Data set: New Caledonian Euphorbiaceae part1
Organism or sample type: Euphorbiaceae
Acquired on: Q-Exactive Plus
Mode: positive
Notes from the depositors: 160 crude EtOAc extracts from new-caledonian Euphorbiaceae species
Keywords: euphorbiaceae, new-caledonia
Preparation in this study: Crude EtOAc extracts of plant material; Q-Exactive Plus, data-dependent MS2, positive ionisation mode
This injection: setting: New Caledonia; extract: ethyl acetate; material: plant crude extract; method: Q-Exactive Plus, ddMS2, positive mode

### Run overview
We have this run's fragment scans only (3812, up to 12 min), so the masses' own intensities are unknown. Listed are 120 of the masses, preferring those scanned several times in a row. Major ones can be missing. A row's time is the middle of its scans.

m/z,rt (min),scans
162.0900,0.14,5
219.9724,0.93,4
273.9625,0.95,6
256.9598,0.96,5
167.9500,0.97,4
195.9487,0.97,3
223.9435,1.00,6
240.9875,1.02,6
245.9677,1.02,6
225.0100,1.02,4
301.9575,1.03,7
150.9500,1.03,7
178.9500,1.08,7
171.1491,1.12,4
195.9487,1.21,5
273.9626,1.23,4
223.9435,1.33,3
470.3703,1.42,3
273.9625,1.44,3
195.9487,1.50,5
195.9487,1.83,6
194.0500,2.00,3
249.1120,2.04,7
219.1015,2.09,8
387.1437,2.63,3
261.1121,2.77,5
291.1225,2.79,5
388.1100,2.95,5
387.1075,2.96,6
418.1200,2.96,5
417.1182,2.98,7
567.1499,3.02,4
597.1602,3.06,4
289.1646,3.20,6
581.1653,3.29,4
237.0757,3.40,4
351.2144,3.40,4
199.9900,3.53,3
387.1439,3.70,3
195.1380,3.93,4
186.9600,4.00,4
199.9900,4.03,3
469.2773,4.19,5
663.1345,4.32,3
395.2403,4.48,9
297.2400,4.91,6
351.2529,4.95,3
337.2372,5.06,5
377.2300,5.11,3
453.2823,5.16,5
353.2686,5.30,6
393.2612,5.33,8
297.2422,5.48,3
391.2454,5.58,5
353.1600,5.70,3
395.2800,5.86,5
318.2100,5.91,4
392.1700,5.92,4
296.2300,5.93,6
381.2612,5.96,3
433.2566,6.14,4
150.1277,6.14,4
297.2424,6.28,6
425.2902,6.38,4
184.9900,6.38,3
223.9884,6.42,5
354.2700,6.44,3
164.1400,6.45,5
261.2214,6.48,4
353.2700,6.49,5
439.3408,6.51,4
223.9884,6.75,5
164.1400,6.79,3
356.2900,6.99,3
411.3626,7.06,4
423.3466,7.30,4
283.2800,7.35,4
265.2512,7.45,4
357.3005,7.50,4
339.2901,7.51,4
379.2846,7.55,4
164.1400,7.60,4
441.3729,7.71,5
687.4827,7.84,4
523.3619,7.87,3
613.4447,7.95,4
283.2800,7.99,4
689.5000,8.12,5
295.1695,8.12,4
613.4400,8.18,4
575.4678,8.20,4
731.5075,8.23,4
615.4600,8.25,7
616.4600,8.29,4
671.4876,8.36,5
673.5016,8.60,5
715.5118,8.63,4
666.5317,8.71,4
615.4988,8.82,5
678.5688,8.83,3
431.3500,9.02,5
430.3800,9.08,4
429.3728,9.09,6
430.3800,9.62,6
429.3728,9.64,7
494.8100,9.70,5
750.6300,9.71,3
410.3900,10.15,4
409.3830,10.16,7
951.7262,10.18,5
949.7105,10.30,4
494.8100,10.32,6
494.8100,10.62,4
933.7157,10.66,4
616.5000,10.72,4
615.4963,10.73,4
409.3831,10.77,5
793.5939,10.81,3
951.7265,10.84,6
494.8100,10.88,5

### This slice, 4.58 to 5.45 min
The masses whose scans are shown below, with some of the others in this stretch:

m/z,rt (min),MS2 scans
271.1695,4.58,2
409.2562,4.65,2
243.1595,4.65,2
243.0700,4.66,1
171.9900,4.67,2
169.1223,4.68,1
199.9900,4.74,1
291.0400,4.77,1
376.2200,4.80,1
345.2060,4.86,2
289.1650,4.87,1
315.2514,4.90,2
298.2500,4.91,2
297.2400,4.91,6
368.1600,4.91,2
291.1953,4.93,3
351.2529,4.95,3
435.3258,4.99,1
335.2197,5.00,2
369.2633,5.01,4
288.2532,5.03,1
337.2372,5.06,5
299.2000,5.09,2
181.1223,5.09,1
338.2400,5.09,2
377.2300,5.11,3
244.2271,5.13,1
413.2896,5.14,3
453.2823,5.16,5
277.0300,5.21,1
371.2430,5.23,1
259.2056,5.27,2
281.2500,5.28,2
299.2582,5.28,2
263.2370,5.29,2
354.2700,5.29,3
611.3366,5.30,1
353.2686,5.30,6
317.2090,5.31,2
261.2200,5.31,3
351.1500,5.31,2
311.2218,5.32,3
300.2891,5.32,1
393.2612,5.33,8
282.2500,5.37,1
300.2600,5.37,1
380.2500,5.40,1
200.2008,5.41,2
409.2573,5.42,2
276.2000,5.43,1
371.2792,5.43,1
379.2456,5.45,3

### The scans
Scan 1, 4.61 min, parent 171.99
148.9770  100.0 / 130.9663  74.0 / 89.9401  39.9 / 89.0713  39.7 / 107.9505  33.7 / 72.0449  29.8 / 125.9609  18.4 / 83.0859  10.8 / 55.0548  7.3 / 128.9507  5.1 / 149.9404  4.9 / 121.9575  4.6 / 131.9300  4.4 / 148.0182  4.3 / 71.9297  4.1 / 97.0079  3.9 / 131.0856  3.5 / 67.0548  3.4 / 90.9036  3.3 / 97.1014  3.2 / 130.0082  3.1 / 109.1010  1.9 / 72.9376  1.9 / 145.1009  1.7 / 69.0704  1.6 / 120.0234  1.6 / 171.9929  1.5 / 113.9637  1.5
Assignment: Likely inorganic or metal-containing ion.

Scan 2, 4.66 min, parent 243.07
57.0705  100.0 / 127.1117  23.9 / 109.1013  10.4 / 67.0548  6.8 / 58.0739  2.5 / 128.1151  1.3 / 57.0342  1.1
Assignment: Fragments with one fitting formula: 109.1013 C8H13+, 67.0548 C5H7+, 57.0705 C4H9+. Formula: undetermined. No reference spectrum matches.

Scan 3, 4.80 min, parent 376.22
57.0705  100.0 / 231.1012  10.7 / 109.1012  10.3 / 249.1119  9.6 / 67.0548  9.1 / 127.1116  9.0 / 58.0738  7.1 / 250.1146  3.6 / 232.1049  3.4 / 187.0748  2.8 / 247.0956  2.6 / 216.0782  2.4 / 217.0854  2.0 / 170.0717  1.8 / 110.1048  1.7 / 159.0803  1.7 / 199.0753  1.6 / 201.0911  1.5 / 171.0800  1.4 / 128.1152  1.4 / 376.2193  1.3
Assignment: Best ion formula, uncertain: C22H31O5+. What was isolated is the M+1 isotope of that ion.

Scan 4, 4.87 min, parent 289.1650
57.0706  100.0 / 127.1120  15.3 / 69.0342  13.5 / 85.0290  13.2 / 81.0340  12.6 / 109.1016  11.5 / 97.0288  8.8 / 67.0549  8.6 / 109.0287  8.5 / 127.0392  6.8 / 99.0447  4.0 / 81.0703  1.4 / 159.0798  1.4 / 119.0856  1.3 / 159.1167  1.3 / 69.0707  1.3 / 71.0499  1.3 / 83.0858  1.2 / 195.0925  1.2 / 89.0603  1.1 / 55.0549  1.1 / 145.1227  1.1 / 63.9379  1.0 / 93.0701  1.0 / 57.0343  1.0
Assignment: Fragments with one fitting formula: 127.1120 C8H15O+, 127.0392 C6H7O3+, 109.1016 C8H13+, 97.0288 C5H5O2+, 85.0290 C4H5O2+, 81.0340 C5H5O+, 69.0342 C4H5O+, 67.0549 C5H7+, 57.0706 C4H9+. Formula: undetermined. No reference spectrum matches.

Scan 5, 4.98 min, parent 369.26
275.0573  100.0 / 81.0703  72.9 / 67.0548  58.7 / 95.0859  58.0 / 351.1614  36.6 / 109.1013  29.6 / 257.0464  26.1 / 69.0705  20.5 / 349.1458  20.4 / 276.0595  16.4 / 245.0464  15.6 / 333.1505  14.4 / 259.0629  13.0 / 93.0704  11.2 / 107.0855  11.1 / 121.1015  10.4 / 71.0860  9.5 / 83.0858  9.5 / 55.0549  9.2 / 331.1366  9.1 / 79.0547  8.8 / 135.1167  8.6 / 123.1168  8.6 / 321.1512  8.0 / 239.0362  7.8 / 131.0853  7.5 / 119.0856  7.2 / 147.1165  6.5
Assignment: Fragments with one fitting formula: 147.1165 C11H15+, 135.1167 C10H15+, 131.0853 C10H11+, 123.1168 C9H15+, 119.0856 C9H11+, 109.1013 C8H13+, 107.0855 C8H11+, 95.0859 C7H11+, 93.0704 C7H9+, 83.0858 C6H11+, 81.0703 C6H9+, 79.0547 C6H7+, 71.0860 C5H11+, 69.0705 C5H9+, 67.0548 C5H7+, 55.0549 C4H7+. Formula: undetermined. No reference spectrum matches.

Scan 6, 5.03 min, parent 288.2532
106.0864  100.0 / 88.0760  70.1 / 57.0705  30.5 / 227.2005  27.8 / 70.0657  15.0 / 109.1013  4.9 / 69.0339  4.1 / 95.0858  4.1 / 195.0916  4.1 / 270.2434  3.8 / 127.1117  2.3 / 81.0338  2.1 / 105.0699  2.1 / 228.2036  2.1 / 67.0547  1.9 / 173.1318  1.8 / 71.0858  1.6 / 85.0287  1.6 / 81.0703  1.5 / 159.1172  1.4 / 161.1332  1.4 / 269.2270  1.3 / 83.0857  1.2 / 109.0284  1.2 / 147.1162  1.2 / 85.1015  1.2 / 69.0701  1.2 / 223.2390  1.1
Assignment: Level 2: Lauryl diethanolamide | C16H33NO3 | [M+H]+ | CCCCCCCCCCCC(=O)N(CCO)CCO The spectrum does not place double bonds or branches. Class: Lipids and lipid-like molecules / Fatty Acyls.
Assigned peaks:
270.2434 = C16H32NO2+ (H2O lost)
227.2005 = C14H27O2+ (C2H7NO lost)
109.1013 = C8H13+
106.0864 = C4H12NO2+
95.0858 = C7H11+
88.0760 = C4H10NO+
85.1015 = C6H13+
83.0857 = C6H11+
81.0703 = C6H9+
71.0858 = C5H11+
70.0657 = C4H8N+
67.0547 = C5H7+
57.0705 = C4H9+

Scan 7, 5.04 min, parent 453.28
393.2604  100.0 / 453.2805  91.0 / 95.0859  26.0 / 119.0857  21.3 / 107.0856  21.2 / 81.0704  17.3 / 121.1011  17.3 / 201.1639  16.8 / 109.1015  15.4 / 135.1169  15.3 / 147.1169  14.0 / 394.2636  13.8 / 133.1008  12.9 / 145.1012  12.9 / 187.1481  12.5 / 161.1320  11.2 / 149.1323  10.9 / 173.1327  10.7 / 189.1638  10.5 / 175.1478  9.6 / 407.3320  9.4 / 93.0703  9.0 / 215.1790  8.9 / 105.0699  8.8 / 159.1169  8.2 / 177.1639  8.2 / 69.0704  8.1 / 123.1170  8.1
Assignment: Fragments with one fitting formula: 173.1327 C13H17+, 159.1169 C12H15+, 149.1323 C11H17+, 147.1169 C11H15+, 145.1012 C11H13+, 135.1169 C10H15+, 133.1008 C10H13+, 123.1170 C9H15+, 119.0857 C9H11+, 109.1015 C8H13+, 107.0856 C8H11+, 105.0699 C8H9+, 95.0859 C7H11+, 93.0703 C7H9+, 81.0704 C6H9+, 69.0704 C5H9+. Formula: undetermined. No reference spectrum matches.

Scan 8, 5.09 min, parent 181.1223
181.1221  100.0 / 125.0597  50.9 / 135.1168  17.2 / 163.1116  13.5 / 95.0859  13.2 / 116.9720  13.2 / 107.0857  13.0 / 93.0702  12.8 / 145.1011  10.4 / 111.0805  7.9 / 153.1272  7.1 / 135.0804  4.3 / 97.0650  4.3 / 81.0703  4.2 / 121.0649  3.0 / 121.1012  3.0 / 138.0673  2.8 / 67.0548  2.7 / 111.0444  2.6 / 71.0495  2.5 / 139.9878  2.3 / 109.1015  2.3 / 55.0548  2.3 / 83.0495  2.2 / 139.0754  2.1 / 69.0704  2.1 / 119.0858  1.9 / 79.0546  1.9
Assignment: [M+H]+ of C11H16O2. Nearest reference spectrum Dihydroactinidiolide, CC1(C)CCCC2(C)OC(=O)C=C12; the fit is partial, so an isomer is as likely. Class: Benzofurans.
Assigned peaks:
181.1221 = C11H17O2+ precursor
163.1116 = C11H15O+ (H2O lost)
153.1272 = C10H17O+ (CO lost)
145.1011 = C11H13+ (2 H2O lost)
139.0754 = C8H11O2+ (C3H6 lost)
135.1168 = C10H15+ (CH2O2 lost)
125.0597 = C7H9O2+ (C4H8 lost)
121.0649 = C8H9O+ (C3H8O lost)
119.0858 = C9H11+ (C2H6O2 lost)
111.0444 = C6H7O2+ (C5H10 lost)
109.1015 = C8H13+ (C3H4O2 lost)
107.0857 = C8H11+ (C3H6O2 lost)
97.0650 = C6H9O+ (C5H8O lost)
95.0859 = C7H11+ (C4H6O2 lost)
93.0702 = C7H9+ (C4H8O2 lost)
81.0703 = C6H9+
79.0546 = C6H7+
69.0704 = C5H9+
67.0548 = C5H7+
55.0548 = C4H7+

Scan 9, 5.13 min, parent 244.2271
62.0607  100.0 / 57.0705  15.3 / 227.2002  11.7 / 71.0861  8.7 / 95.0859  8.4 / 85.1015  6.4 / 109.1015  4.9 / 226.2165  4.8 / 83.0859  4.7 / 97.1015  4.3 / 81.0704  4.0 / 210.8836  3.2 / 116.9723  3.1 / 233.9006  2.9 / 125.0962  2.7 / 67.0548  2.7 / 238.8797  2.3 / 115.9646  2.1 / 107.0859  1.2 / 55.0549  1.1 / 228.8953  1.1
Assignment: Neutral formula C14H29NO2 ([M+H]+); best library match N-lauroylethanolamine, SMILES CCCCCCCCCCCC(=O)NCCO. Shorthand NAE 12:0. Branching and double-bond position are not determined by this spectrum. Class: Organic nitrogen compounds / Organonitrogen compounds.
Assigned peaks:
227.2002 = C14H27O2+ (NH3 lost)
226.2165 = C14H28NO+ (H2O lost)
109.1015 = C8H13+
95.0859 = C7H11+
81.0704 = C6H9+
71.0861 = C5H11+
67.0548 = C5H7+
62.0607 = C2H8NO+
57.0705 = C4H9+
55.0549 = C4H7+

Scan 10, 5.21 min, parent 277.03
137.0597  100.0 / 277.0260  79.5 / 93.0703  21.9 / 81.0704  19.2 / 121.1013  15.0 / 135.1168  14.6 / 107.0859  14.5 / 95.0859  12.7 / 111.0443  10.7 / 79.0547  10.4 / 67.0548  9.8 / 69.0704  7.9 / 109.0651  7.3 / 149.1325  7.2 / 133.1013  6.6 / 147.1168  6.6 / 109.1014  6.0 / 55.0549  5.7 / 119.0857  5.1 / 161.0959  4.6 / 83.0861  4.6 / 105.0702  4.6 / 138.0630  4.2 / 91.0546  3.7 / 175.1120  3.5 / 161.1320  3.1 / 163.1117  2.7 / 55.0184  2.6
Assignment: Fragments with one fitting formula: 111.0443 C6H7O2+, 79.0547 C6H7+, 69.0704 C5H9+, 67.0548 C5H7+, 55.0549 C4H7+. Formula: undetermined. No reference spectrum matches.

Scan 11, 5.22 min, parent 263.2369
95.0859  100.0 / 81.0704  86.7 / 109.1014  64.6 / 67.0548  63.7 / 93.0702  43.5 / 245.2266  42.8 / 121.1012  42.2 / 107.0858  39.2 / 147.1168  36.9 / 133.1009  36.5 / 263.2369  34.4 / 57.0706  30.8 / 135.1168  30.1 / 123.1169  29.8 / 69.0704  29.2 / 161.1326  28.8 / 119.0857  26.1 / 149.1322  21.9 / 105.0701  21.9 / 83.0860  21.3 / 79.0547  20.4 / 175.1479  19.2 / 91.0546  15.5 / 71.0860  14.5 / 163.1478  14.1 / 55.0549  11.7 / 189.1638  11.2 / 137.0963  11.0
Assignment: [M+H-H2O]+ of FA 18:2, C18H32O2; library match, given at the level the spectrum supports. Double-bond position and branching are not determined. Belongs to fatty acid.
Assigned peaks:
263.2369 = C18H31O+ precursor
175.1479 = C13H19+ (C5H12O lost)
161.1326 = C12H17+
149.1322 = C11H17+
147.1168 = C11H15+
137.0963 = C9H13O+
135.1168 = C10H15+
133.1009 = C10H13+
123.1169 = C9H15+
119.0857 = C9H11+
109.1014 = C8H13+
107.0858 = C8H11+
105.0701 = C8H9+
95.0859 = C7H11+
93.0702 = C7H9+
91.0546 = C7H7+
83.0860 = C6H11+
81.0704 = C6H9+
79.0547 = C6H7+
71.0860 = C5H11+
69.0704 = C5H9+
67.0548 = C5H7+
57.0706 = C4H9+
55.0549 = C4H7+

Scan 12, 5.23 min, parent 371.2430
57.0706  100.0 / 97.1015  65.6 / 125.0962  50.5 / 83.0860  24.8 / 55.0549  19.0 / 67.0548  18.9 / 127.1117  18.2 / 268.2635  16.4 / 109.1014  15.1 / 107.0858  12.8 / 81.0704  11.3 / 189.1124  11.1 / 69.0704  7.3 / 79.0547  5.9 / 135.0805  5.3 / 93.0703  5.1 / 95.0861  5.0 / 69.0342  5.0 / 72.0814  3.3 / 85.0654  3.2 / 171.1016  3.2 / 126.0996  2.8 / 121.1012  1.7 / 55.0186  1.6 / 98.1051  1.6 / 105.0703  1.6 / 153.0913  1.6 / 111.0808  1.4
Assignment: Fragments with one fitting formula: 135.0805 C9H11O+, 127.1117 C8H15O+, 125.0962 C8H13O+, 109.1014 C8H13+, 107.0858 C8H11+, 97.1015 C7H13+, 95.0861 C7H11+, 93.0703 C7H9+, 83.0860 C6H11+, 81.0704 C6H9+, 79.0547 C6H7+, 69.0704 C5H9+, 67.0548 C5H7+, 57.0706 C4H9+, 55.0549 C4H7+. Formula: undetermined. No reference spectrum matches.

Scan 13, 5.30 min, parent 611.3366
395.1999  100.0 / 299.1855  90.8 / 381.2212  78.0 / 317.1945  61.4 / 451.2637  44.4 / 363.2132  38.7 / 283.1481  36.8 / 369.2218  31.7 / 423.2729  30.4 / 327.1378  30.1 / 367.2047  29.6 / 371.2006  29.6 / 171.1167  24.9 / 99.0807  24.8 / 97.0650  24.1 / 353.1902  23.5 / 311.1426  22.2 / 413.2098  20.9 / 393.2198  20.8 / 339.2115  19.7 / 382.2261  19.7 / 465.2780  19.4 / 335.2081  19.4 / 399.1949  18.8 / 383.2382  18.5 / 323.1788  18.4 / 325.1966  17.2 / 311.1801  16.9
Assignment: Fragments with one fitting formula: 171.1167 C13H15+, 99.0807 C6H11O+, 97.0650 C6H9O+. Formula: undetermined. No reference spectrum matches.

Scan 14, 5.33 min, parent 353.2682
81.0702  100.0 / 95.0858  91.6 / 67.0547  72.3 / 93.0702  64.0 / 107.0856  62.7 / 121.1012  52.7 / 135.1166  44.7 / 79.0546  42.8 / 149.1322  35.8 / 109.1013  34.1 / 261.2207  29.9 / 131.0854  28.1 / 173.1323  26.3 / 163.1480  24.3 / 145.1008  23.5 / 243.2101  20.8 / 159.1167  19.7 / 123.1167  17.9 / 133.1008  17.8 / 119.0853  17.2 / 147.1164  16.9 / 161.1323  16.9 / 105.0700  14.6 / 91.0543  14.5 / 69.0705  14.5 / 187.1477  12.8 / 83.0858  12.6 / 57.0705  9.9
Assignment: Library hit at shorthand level: MG 18:3 | C21H36O4 | [M+H]+. Double-bond position and branching are not determined. Class: monoacylglycerol.
Assigned peaks:
261.2207 = C18H29O+ (C3H8O3 lost)
243.2101 = C18H27+
187.1477 = C14H19+
173.1323 = C13H17+
163.1480 = C12H19+
161.1323 = C12H17+
159.1167 = C12H15+
149.1322 = C11H17+
147.1164 = C11H15+
145.1008 = C11H13+
135.1166 = C10H15+
133.1008 = C10H13+
131.0854 = C10H11+
123.1167 = C9H15+
119.0853 = C9H11+
109.1013 = C8H13+
107.0856 = C8H11+
105.0700 = C8H9+
95.0858 = C7H11+
93.0702 = C7H9+
91.0543 = C7H7+
83.0858 = C6H11+
81.0702 = C6H9+
79.0546 = C6H7+
69.0705 = C5H9+
67.0547 = C5H7+
57.0705 = C4H9+

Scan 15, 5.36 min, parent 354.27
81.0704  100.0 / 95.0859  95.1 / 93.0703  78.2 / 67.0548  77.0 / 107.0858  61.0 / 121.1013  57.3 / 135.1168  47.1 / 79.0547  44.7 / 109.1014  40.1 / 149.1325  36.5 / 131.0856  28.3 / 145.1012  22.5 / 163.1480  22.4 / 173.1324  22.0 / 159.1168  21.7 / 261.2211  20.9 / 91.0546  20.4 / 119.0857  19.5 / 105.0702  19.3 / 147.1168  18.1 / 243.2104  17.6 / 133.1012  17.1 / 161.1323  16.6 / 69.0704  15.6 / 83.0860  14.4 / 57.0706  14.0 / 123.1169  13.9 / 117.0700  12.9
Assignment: Fragments with one fitting formula: 149.1325 C11H17+, 147.1168 C11H15+, 145.1012 C11H13+, 135.1168 C10H15+, 133.1012 C10H13+, 131.0856 C10H11+, 123.1169 C9H15+, 119.0857 C9H11+, 117.0700 C9H9+, 109.1014 C8H13+, 107.0858 C8H11+, 105.0702 C8H9+, 95.0859 C7H11+, 93.0703 C7H9+, 91.0546 C7H7+, 83.0860 C6H11+, 81.0704 C6H9+, 79.0547 C6H7+, 69.0704 C5H9+, 67.0548 C5H7+, 57.0706 C4H9+. Commonly read as 91.0546 (benzyl or tropylium), though other structures fit. Formula: undetermined. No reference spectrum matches.

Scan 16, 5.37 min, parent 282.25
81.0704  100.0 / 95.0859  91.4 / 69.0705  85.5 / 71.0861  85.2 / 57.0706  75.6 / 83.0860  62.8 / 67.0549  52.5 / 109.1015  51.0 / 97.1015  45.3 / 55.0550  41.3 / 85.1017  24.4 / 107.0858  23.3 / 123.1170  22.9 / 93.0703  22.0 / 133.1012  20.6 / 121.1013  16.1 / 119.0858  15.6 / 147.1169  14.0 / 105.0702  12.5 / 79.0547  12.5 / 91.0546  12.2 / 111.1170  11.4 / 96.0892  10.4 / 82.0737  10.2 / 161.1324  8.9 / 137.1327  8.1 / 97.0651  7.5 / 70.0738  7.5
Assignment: Fragments with one fitting formula: 81.0704 C6H9+, 79.0547 C6H7+, 71.0861 C5H11+, 69.0705 C5H9+, 67.0549 C5H7+, 57.0706 C4H9+, 55.0550 C4H7+. Formula: undetermined. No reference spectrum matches.

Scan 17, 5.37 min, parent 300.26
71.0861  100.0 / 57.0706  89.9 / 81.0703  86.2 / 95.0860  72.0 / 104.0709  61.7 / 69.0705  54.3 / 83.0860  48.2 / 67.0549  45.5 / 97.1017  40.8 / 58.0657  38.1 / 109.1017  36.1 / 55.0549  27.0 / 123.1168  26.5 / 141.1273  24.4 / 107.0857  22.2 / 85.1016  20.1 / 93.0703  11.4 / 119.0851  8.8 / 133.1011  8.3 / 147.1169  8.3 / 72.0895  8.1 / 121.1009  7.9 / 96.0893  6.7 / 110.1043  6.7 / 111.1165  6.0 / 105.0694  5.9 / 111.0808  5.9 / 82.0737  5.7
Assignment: Best ion formula, uncertain: C18H35O3+. Class: Fatty Acyls. What was isolated is the M+1 isotope of that ion.

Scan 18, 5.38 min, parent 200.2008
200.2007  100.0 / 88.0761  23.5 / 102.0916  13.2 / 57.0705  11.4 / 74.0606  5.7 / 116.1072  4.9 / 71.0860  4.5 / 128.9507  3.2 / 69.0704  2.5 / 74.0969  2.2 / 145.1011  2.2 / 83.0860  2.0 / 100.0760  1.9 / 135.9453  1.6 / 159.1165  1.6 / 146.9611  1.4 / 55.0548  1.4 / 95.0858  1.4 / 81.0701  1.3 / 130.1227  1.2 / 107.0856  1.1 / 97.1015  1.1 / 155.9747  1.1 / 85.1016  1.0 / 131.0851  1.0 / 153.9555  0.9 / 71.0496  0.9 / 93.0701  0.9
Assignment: Fragments with one fitting formula: 130.1227 C7H16NO+, 116.1072 C6H14NO+, 102.0916 C5H12NO+, 100.0760 C5H10NO+, 88.0761 C4H10NO+, 83.0860 C6H11+, 74.0969 C4H12N+, 74.0606 C3H8NO+, 71.0860 C5H11+, 69.0704 C5H9+, 57.0705 C4H9+, 55.0548 C4H7+. Formula: undetermined. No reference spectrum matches.

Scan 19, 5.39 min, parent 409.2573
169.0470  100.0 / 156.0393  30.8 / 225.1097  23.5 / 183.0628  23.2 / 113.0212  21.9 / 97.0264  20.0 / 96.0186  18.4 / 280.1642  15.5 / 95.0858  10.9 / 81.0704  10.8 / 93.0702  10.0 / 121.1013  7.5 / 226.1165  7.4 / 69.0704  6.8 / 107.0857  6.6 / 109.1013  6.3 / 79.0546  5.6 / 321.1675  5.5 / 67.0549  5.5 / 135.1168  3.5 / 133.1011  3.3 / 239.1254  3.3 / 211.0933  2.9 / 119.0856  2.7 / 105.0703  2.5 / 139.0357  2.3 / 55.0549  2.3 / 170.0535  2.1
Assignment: Fragments with one fitting formula: 109.1013 C8H13+, 107.0857 C8H11+, 95.0858 C7H11+, 93.0702 C7H9+, 81.0704 C6H9+, 79.0546 C6H7+, 69.0704 C5H9+, 67.0549 C5H7+. Formula: undetermined. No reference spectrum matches.

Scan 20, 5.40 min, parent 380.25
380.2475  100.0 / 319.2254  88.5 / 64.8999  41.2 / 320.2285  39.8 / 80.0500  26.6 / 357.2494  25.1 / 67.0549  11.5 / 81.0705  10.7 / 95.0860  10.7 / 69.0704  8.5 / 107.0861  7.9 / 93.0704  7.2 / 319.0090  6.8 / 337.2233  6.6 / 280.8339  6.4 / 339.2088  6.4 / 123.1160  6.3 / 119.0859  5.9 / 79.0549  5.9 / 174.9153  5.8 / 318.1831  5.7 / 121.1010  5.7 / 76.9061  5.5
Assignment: Best ion formula, uncertain: C20H36NaO5+. What was isolated is the M+1 isotope of that ion.

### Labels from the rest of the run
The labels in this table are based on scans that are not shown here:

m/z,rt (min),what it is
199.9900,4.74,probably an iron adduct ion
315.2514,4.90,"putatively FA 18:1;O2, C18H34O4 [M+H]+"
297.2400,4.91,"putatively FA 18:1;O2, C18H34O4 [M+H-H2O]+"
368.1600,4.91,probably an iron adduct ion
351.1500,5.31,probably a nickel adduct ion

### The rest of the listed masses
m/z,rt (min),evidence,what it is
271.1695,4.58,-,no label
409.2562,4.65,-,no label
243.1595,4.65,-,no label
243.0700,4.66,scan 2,no label
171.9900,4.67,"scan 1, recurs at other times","probably an inorganic or metal-containing ion (perhaps background, or a peak's tail)"
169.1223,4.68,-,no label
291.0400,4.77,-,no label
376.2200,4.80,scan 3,perhaps an isotope peak of C22H31O5+
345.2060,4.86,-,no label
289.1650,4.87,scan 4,no label
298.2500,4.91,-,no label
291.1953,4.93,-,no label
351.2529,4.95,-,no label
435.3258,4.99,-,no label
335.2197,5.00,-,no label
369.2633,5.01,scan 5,no label
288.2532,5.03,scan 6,"putatively Lauryl diethanolamide or an isomer, C16H33NO3 [M+H]+, usually a lab contaminant"
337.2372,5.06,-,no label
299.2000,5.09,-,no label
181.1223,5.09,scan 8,"tentatively Dihydroactinidiolide or an isomer, C11H16O2 [M+H]+"
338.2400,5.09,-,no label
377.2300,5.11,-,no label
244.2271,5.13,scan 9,"putatively N-lauroylethanolamine or an isomer, C14H29NO2 [M+H]+"
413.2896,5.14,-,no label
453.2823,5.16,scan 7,no label
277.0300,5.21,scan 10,no label
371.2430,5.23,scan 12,no label
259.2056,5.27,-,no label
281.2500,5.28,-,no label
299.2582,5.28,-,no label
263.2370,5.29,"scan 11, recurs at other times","putatively FA 18:2, C18H32O2 [M+H-H2O]+ (perhaps background, or a peak's tail)"
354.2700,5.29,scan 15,no label
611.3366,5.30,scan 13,no label
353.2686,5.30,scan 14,"putatively MG 18:3, C21H36O4 [M+H]+"
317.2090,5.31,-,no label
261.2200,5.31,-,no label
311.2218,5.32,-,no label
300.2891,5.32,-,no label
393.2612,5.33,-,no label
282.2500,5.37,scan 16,no label
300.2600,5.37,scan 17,perhaps an isotope peak of C18H35O3+
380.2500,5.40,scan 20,perhaps an isotope peak of C20H36NaO5+
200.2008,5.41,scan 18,no label
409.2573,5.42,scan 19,no label
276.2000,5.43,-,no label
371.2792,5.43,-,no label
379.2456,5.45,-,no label